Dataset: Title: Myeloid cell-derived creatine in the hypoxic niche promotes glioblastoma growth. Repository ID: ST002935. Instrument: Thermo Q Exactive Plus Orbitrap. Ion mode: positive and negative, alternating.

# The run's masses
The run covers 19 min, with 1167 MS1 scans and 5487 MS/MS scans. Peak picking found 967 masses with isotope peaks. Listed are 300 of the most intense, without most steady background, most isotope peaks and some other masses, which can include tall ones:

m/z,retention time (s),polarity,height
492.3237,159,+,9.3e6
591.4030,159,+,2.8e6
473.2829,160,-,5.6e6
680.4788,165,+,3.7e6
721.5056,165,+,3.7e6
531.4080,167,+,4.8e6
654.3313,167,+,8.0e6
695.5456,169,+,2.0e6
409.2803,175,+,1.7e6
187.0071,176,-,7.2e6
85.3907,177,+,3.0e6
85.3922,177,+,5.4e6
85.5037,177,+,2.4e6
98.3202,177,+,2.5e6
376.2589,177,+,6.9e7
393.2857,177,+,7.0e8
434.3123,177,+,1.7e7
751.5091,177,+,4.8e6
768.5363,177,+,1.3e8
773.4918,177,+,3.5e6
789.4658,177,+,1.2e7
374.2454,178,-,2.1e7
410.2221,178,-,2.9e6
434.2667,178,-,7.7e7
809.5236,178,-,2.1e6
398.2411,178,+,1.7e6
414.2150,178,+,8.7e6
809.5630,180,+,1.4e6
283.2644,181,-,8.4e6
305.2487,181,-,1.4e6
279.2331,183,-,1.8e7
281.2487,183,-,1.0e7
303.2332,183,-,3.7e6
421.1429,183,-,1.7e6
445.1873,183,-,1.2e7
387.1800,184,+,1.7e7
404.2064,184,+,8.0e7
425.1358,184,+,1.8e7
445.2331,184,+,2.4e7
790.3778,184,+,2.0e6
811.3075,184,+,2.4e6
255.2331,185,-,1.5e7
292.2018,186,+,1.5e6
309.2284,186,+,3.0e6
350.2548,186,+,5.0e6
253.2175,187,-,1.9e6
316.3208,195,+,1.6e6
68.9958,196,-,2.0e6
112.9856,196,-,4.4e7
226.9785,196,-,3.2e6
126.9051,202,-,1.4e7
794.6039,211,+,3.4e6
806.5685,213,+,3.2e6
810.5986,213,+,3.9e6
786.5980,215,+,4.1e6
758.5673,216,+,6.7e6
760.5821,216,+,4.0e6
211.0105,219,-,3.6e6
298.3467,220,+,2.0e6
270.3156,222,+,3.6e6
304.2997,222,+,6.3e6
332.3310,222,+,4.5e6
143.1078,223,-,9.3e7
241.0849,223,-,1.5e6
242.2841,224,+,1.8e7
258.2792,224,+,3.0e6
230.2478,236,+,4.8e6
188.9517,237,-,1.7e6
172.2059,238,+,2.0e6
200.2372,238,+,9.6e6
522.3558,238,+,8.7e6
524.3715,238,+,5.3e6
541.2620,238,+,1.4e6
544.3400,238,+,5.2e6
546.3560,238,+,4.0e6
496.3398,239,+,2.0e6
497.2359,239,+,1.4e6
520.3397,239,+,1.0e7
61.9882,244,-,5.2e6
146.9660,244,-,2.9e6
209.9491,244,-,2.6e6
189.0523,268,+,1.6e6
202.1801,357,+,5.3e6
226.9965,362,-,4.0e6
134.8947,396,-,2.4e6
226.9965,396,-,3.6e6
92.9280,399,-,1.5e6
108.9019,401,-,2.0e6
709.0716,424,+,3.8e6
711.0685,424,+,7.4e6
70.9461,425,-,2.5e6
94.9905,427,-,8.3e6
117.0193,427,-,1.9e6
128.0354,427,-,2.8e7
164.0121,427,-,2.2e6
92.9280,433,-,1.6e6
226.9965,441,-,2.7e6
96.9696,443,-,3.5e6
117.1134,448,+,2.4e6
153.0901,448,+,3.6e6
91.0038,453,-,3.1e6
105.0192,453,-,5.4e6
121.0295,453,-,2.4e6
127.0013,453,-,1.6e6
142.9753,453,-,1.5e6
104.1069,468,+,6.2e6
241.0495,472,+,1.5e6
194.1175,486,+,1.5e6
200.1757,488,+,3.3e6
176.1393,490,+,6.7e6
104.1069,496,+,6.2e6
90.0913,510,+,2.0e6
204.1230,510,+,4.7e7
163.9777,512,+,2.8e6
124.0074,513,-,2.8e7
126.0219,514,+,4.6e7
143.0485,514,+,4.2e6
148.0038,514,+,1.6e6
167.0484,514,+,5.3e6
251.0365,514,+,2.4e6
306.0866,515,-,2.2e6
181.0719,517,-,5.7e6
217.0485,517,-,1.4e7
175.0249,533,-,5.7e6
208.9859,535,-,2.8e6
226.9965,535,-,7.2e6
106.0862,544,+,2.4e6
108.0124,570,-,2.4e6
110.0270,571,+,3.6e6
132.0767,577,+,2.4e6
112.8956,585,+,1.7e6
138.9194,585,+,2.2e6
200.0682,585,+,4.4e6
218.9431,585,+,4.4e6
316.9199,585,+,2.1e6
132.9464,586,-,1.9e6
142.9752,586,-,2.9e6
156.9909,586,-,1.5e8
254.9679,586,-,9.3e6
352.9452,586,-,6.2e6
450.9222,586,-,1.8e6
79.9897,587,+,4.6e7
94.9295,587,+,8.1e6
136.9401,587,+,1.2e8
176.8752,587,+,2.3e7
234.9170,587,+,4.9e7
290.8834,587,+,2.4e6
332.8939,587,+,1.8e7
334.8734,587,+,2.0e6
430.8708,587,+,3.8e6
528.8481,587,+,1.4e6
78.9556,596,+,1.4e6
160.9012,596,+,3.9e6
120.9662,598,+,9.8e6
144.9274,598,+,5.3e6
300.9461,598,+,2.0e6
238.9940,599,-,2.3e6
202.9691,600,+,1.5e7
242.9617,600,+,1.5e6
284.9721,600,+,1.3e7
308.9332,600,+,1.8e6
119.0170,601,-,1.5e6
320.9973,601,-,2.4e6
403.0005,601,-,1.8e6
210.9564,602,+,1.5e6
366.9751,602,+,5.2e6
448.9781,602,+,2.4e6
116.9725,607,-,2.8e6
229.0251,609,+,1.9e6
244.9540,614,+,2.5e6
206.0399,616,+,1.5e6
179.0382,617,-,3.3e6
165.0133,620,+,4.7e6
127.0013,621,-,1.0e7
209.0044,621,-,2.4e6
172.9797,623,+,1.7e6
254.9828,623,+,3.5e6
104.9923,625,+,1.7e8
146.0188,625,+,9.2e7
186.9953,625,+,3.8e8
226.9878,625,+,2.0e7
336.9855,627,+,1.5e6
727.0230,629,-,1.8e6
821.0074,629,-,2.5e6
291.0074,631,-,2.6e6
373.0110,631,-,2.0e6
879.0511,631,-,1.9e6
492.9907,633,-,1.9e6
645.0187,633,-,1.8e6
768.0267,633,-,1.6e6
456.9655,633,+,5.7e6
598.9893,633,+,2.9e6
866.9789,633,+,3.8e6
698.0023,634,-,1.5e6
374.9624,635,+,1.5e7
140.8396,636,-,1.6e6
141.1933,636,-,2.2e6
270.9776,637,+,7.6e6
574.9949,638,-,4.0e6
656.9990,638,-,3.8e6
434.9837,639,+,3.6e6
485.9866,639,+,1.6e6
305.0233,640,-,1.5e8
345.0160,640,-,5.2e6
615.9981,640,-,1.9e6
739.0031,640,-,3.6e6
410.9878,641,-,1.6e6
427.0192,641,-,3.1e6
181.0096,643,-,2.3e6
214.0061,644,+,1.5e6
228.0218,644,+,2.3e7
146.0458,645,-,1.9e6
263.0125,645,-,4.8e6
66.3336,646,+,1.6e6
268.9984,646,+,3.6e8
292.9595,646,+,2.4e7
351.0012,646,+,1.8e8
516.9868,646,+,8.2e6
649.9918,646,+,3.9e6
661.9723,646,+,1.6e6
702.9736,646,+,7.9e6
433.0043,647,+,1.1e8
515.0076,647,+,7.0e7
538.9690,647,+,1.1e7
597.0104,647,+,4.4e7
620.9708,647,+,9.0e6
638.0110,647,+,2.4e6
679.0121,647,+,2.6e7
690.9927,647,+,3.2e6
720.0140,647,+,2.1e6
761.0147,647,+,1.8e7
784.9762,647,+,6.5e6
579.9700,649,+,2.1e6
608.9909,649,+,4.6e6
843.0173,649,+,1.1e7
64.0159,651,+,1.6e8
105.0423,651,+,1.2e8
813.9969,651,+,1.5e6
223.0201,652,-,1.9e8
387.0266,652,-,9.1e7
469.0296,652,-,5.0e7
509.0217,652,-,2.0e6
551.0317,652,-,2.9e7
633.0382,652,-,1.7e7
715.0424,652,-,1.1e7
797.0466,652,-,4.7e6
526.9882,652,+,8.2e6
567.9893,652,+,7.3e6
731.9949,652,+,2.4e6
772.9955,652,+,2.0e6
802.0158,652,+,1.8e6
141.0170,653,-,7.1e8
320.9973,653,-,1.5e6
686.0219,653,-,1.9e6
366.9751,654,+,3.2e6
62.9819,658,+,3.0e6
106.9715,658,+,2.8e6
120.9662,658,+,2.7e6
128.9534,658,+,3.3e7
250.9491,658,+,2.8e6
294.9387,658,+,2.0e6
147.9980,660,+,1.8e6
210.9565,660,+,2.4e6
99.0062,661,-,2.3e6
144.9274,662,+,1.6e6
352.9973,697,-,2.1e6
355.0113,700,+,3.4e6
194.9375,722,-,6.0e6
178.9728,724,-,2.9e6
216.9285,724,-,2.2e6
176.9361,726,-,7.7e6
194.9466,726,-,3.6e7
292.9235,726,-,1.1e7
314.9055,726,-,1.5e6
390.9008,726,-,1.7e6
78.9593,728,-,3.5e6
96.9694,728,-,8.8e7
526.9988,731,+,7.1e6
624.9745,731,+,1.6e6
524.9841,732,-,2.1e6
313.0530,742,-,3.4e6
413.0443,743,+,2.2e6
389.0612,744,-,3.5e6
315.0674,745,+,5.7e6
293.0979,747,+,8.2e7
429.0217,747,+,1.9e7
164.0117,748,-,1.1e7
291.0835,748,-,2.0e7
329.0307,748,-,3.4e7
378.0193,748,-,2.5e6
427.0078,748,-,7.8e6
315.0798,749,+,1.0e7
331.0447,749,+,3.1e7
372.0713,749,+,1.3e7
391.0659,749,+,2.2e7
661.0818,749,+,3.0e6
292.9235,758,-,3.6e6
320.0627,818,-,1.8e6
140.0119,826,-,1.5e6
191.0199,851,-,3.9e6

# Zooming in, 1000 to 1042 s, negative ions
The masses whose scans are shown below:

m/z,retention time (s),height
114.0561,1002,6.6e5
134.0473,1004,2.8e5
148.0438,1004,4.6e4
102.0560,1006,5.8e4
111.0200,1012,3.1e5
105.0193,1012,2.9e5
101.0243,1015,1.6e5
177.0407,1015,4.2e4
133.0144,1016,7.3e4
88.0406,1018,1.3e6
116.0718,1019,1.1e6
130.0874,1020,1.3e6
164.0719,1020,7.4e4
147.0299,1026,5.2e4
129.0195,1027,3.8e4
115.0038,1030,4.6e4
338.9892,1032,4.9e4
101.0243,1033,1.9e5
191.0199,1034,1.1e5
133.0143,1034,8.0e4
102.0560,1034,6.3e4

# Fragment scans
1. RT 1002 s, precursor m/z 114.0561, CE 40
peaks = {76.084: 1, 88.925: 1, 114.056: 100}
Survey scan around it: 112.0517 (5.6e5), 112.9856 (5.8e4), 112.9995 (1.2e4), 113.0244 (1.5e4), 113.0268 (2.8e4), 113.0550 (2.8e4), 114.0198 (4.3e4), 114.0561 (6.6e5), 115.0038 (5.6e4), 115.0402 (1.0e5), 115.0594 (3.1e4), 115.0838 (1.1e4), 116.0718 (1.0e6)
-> Composition C5H8NO2-; not identified further. This scan alone may not settle the call.

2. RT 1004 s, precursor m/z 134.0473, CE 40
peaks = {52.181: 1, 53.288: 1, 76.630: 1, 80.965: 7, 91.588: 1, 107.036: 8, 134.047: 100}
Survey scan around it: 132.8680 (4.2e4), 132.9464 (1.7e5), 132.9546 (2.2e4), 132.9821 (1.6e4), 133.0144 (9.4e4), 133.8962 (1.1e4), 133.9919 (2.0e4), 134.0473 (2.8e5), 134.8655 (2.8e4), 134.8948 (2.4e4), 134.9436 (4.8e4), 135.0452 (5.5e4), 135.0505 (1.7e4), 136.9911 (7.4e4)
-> Losses from the precursor: HCN to 107.036. Composition C5H4N5-; not identified further.

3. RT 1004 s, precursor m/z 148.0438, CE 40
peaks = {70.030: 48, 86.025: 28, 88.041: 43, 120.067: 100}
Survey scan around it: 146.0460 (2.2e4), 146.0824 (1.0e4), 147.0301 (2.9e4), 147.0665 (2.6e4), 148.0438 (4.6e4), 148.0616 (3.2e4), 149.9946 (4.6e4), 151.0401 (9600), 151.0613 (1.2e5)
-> Assigned product ions: 88.041 C3H6NO2-, 86.025 C3H4NO2-, 70.030 C3H4NO-. Composition C5H10NO2S-; not identified further.

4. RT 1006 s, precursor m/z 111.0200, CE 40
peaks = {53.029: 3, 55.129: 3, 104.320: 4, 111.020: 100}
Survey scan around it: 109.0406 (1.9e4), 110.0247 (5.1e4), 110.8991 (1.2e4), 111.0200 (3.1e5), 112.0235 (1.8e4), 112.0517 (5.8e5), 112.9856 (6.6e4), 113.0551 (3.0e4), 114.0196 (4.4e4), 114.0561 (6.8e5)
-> Composition C4H3N2O2-; not identified further. This scan alone may not settle the call.

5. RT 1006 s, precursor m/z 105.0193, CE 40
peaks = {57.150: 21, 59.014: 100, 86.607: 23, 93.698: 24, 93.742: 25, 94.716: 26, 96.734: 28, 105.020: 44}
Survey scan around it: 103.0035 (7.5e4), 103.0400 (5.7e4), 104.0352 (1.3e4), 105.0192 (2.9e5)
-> Losses from the precursor: CH2O2 to 59.014. Composition C3H5O4-; not identified further. This scan alone may not settle the call. Much of the strong signal is not assigned to this ion.

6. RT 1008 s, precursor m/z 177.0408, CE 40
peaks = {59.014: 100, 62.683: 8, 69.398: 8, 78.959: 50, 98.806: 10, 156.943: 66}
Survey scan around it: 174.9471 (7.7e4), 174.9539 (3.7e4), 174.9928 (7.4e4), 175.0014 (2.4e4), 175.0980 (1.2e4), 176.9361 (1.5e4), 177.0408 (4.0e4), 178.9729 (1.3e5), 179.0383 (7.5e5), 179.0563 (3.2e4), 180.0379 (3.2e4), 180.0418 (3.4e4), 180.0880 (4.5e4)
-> Best ion formula, uncertain: C6H9O6-. Much of the strong signal is not assigned to this ion.

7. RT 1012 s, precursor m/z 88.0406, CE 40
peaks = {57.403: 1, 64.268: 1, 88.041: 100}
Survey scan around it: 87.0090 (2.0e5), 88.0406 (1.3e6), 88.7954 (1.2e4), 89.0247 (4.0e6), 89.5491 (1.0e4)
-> Composition C3H6NO2-; not identified further. Possibly formed in the source.

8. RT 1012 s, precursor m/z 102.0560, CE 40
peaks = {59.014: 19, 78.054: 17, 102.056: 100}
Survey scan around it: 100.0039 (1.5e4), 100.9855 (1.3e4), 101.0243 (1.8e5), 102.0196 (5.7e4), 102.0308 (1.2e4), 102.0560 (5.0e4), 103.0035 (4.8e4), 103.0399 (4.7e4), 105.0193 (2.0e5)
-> Ion C4H8NO2-, likely [M-H]- of C4H9NO2; structure open. This scan alone may not settle the call. The spectrum may be mixed.

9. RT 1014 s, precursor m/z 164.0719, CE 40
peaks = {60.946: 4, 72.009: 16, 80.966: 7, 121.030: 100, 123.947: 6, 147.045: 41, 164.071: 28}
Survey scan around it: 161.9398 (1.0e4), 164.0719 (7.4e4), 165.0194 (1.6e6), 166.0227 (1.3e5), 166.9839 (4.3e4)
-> Losses from the precursor: NH3 to 147.045. Fragments: 147.045 C9H7O2-, 121.030 C7H5O2-, 72.009 C2H2NO2-. Tentatively Phenylalanine, NC(Cc1ccccc1)C(=O)O (C9H11NO2, [M-H]-).
Possible structures for C9H11NO2 [M-H]- (probability):
Phenylalanine, NC(Cc1ccccc1)C(=O)O 0.54
something else 0.46

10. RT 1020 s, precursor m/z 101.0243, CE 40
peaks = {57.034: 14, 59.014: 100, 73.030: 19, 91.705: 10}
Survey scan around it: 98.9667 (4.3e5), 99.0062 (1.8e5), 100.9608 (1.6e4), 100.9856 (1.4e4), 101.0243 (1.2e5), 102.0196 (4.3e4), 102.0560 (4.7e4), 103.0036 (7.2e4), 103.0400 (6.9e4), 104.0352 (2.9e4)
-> Losses from the precursor: CO to 73.030, C2H2O to 59.014, CO2 to 57.034. Peaks explained: 73.030 C3H5O2-, 59.014 C2H3O2-, 57.034 C3H5O-. Composition C4H5O3-; not identified further.

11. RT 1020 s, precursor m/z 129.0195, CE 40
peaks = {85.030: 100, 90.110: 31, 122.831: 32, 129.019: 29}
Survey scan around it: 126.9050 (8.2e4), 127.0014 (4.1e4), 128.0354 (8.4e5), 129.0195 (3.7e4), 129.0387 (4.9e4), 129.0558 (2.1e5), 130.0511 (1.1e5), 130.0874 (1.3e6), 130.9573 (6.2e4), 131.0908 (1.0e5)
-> Losses from the precursor: CO2 to 85.030. Ion C5H5O4-, likely [M-H]- of C5H6O4; structure open. The spectrum may be mixed.
Possible structures for C5H6O4 [M-H]- (probability):
Itaconic acid, C=C(CC(=O)O)C(=O)O 0.36
Citraconic acid, CC(=CC(=O)O)C(=O)O 0.05
something else 0.59

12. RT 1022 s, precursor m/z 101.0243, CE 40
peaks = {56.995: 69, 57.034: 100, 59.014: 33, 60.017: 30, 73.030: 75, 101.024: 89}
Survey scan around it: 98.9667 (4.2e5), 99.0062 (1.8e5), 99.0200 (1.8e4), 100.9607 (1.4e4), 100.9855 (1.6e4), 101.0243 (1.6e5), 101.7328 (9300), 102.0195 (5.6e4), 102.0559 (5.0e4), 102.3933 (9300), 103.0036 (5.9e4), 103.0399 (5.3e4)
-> Composition C4H5O3-; not identified further.

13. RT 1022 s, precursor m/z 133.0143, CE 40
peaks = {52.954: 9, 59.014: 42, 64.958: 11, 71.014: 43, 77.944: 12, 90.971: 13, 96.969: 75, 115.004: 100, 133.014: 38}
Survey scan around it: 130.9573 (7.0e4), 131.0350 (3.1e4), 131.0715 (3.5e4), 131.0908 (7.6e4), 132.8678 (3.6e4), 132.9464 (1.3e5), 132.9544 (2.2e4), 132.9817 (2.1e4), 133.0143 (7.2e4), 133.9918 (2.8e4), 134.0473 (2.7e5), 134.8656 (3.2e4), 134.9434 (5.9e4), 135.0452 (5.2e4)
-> Fragments: 115.004 C4H3O4-, 71.014 C3H3O2-, 59.014 C2H3O2-. Composition C4H5O5-; not identified further.

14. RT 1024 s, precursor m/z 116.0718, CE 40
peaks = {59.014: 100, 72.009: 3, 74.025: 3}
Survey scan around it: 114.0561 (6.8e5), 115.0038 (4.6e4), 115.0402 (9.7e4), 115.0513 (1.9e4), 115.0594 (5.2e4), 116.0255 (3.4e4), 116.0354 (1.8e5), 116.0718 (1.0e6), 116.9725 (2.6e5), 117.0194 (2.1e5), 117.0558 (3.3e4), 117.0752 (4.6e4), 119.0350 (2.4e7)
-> Composition C5H10NO2-; not identified further.

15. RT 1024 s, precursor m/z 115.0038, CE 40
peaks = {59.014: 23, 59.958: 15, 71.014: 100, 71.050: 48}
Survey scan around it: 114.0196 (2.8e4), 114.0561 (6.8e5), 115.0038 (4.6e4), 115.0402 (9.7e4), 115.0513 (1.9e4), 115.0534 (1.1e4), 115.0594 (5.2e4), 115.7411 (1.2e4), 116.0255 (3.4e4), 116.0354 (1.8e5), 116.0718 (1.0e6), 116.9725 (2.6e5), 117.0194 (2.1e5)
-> Composition C4H3O4-; not identified further.

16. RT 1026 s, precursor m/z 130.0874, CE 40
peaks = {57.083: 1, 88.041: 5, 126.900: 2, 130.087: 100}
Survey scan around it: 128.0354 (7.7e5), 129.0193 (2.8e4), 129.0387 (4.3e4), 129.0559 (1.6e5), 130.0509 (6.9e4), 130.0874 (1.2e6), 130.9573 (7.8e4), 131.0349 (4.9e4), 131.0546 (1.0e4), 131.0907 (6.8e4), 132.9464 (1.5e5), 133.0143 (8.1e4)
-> Composition C6H12NO2-; not identified further.

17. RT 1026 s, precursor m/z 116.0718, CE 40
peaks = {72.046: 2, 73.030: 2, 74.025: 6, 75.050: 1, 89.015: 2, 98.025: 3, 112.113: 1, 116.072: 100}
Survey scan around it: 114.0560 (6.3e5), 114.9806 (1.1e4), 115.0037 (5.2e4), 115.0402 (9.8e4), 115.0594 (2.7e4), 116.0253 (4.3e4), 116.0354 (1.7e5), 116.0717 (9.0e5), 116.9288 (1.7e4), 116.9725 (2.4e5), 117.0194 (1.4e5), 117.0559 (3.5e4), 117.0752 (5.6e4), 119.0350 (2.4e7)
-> Peaks explained: 74.025 C2H4NO2-, 73.030 C3H5O2-, 72.046 C3H6NO-. Composition C5H10NO2-; not identified further. Class: Carboxylic acids and derivatives.

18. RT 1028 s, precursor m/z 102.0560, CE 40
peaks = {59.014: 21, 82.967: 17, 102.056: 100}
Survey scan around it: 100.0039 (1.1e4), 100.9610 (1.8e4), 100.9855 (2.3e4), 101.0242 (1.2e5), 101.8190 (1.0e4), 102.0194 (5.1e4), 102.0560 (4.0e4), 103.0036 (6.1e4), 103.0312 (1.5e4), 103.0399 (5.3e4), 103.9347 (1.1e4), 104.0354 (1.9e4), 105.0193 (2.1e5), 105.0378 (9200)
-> Ion C4H8NO2-, likely [M-H]- of C4H9NO2; structure open.

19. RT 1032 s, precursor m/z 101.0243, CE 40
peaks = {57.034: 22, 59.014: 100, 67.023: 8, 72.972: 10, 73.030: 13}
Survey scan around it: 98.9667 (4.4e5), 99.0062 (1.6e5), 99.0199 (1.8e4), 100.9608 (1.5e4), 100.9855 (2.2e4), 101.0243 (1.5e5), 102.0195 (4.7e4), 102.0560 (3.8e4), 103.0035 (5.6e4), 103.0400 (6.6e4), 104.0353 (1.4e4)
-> Peaks explained: 73.030 C3H5O2-, 59.014 C2H3O2-, 57.034 C3H5O-. Composition C4H5O3-; not identified further.

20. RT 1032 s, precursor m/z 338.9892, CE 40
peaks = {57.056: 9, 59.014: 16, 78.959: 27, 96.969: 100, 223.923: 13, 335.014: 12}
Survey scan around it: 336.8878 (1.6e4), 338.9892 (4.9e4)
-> Peaks explained: 96.969 H2O4P-, 78.959 O3P-, 59.014 C2H3O2-. Ion C6H13O12P2-, likely [M-H]- of C6H14O12P2; structure open. Class: Organooxygen compounds.
Possible structures for C6H14O12P2 [M-H]- (probability):
1,6-di-O-phosphono-fructose, O=C(COP(=O)(O)O)C(O)C(O)C(O)COP(=O)(O)O 0.23
Fosfructose, O=P(O)(O)OCC1OC(O)(COP(=O)(O)O)C(O)C1O 0.11
Glucose-1,6-diphosphate, O=P(O)(O)OCC1OC(OP(=O)(O)O)C(O)C(O)C1O 0.09
Fructose 2,6-bisphosphate, O=P(O)(O)OCC1OC(CO)(OP(=O)(O)O)C(O)C1O 0.05
something else 0.52

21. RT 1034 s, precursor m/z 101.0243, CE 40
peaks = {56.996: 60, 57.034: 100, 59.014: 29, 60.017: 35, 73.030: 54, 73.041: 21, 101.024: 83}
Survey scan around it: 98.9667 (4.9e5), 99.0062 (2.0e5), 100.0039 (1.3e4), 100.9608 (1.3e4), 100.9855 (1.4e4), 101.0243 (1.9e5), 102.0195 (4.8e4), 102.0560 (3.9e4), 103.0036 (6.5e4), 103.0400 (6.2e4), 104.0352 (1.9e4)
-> Peaks explained: 73.030 C3H5O2-, 59.014 C2H3O2-, 57.034 C3H5O-. Composition C4H5O3-; not identified further.

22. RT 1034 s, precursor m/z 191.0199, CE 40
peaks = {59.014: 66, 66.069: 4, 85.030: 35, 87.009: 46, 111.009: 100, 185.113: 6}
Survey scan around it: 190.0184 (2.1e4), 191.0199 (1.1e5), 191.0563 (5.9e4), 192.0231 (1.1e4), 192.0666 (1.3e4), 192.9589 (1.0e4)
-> C6H8O7, seen as [M-H]-; assigned to Citric acid, O=C(O)CC(O)(CC(=O)O)C(=O)O. Class: Carboxylic acids and derivatives.
Possible structures for C6H8O7 [M-H]- (probability):
Citric acid, O=C(O)CC(O)(CC(=O)O)C(=O)O 0.92
something else 0.08

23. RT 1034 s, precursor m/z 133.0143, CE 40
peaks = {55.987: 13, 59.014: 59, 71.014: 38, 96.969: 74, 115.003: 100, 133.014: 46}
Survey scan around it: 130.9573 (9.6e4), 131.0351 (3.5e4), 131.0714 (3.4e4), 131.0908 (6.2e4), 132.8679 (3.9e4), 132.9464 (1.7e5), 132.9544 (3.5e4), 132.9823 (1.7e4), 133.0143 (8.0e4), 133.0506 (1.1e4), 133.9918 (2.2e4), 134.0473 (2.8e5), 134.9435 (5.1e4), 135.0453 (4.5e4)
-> Peaks explained: 115.003 C4H3O4-, 71.014 C3H3O2-, 59.014 C2H3O2-. Composition C4H5O5-; not identified further.

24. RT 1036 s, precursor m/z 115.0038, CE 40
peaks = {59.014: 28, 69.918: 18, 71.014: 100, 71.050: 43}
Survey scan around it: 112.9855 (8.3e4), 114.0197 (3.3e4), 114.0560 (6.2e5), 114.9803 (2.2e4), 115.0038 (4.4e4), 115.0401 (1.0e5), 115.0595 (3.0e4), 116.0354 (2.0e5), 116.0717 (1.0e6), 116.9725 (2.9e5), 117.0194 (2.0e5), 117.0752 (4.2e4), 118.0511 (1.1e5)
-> Fragments: 71.014 C3H3O2-, 59.014 C2H3O2-. Composition C4H3O4-; not identified further.

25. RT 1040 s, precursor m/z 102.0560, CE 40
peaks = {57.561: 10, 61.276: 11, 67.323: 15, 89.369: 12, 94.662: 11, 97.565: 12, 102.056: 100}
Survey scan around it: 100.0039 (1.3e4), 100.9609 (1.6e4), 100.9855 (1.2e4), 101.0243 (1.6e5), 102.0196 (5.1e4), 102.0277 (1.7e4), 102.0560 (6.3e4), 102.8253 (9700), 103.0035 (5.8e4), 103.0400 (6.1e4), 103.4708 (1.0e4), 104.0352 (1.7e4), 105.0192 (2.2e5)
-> Composition C4H8NO2-; not identified further. This scan alone may not settle the call. The spectrum may be mixed.

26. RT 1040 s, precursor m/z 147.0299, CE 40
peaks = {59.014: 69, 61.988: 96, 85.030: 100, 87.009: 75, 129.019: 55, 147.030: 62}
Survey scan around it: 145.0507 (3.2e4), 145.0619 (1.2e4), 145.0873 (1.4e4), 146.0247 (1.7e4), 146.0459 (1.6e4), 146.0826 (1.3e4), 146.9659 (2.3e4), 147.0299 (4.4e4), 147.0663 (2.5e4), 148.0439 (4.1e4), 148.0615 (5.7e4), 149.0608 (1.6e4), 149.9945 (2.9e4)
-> Fragments: 129.019 C5H5O4-, 87.009 C3H3O3-, 85.030 C4H5O2-, 59.014 C2H3O2-. Composition C5H7O5-; not identified further. Class: Fatty Acyls.

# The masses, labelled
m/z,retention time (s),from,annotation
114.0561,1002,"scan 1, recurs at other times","probably C5H8NO2- (perhaps background, or a peak's tail)"
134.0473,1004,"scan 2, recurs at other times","probably C5H4N5- (perhaps background, or a peak's tail)"
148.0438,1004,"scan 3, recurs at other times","C5H10NO2S- (perhaps background, or a peak's tail)"
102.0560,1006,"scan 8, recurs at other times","probably C4H9NO2 [M-H]- (the spectrum may be mixed) (perhaps background, or a peak's tail)"
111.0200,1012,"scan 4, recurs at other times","probably C4H3N2O2- (perhaps background, or a peak's tail)"
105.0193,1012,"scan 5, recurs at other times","probably C3H5O4- (the spectrum may be mixed) (perhaps background, or a peak's tail)"
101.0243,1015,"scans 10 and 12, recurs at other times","C4H5O3- (perhaps background, or a peak's tail)"
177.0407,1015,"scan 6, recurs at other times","tentatively C6H9O6- (the spectrum may be mixed) (perhaps background, or a peak's tail)"
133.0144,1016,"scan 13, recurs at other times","C4H5O5- (perhaps background, or a peak's tail)"
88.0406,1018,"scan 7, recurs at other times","probably C3H6NO2- (perhaps background, or a peak's tail)"
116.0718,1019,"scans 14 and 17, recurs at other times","C5H10NO2- (perhaps background, or a peak's tail)"
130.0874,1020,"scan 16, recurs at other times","C6H12NO2- (perhaps background, or a peak's tail)"
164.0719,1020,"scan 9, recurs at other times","tentatively Phenylalanine, C9H11NO2 [M-H]- (perhaps background, or a peak's tail)"
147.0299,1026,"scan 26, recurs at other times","C5H7O5- (perhaps background, or a peak's tail)"
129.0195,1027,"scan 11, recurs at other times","probably C5H6O4 [M-H]- (the spectrum may be mixed) (perhaps background, or a peak's tail)"
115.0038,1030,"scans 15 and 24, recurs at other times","C4H3O4- (perhaps background, or a peak's tail)"
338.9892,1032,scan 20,probably C6H14O12P2 [M-H]-
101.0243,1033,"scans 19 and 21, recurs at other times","C4H5O3- (perhaps background, or a peak's tail)"
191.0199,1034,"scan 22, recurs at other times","Citric acid, C6H8O7 [M-H]- (perhaps background, or a peak's tail)"
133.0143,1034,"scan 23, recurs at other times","C4H5O5- (perhaps background, or a peak's tail)"
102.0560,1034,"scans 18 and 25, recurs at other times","probably C4H9NO2 [M-H]- (perhaps background, or a peak's tail)"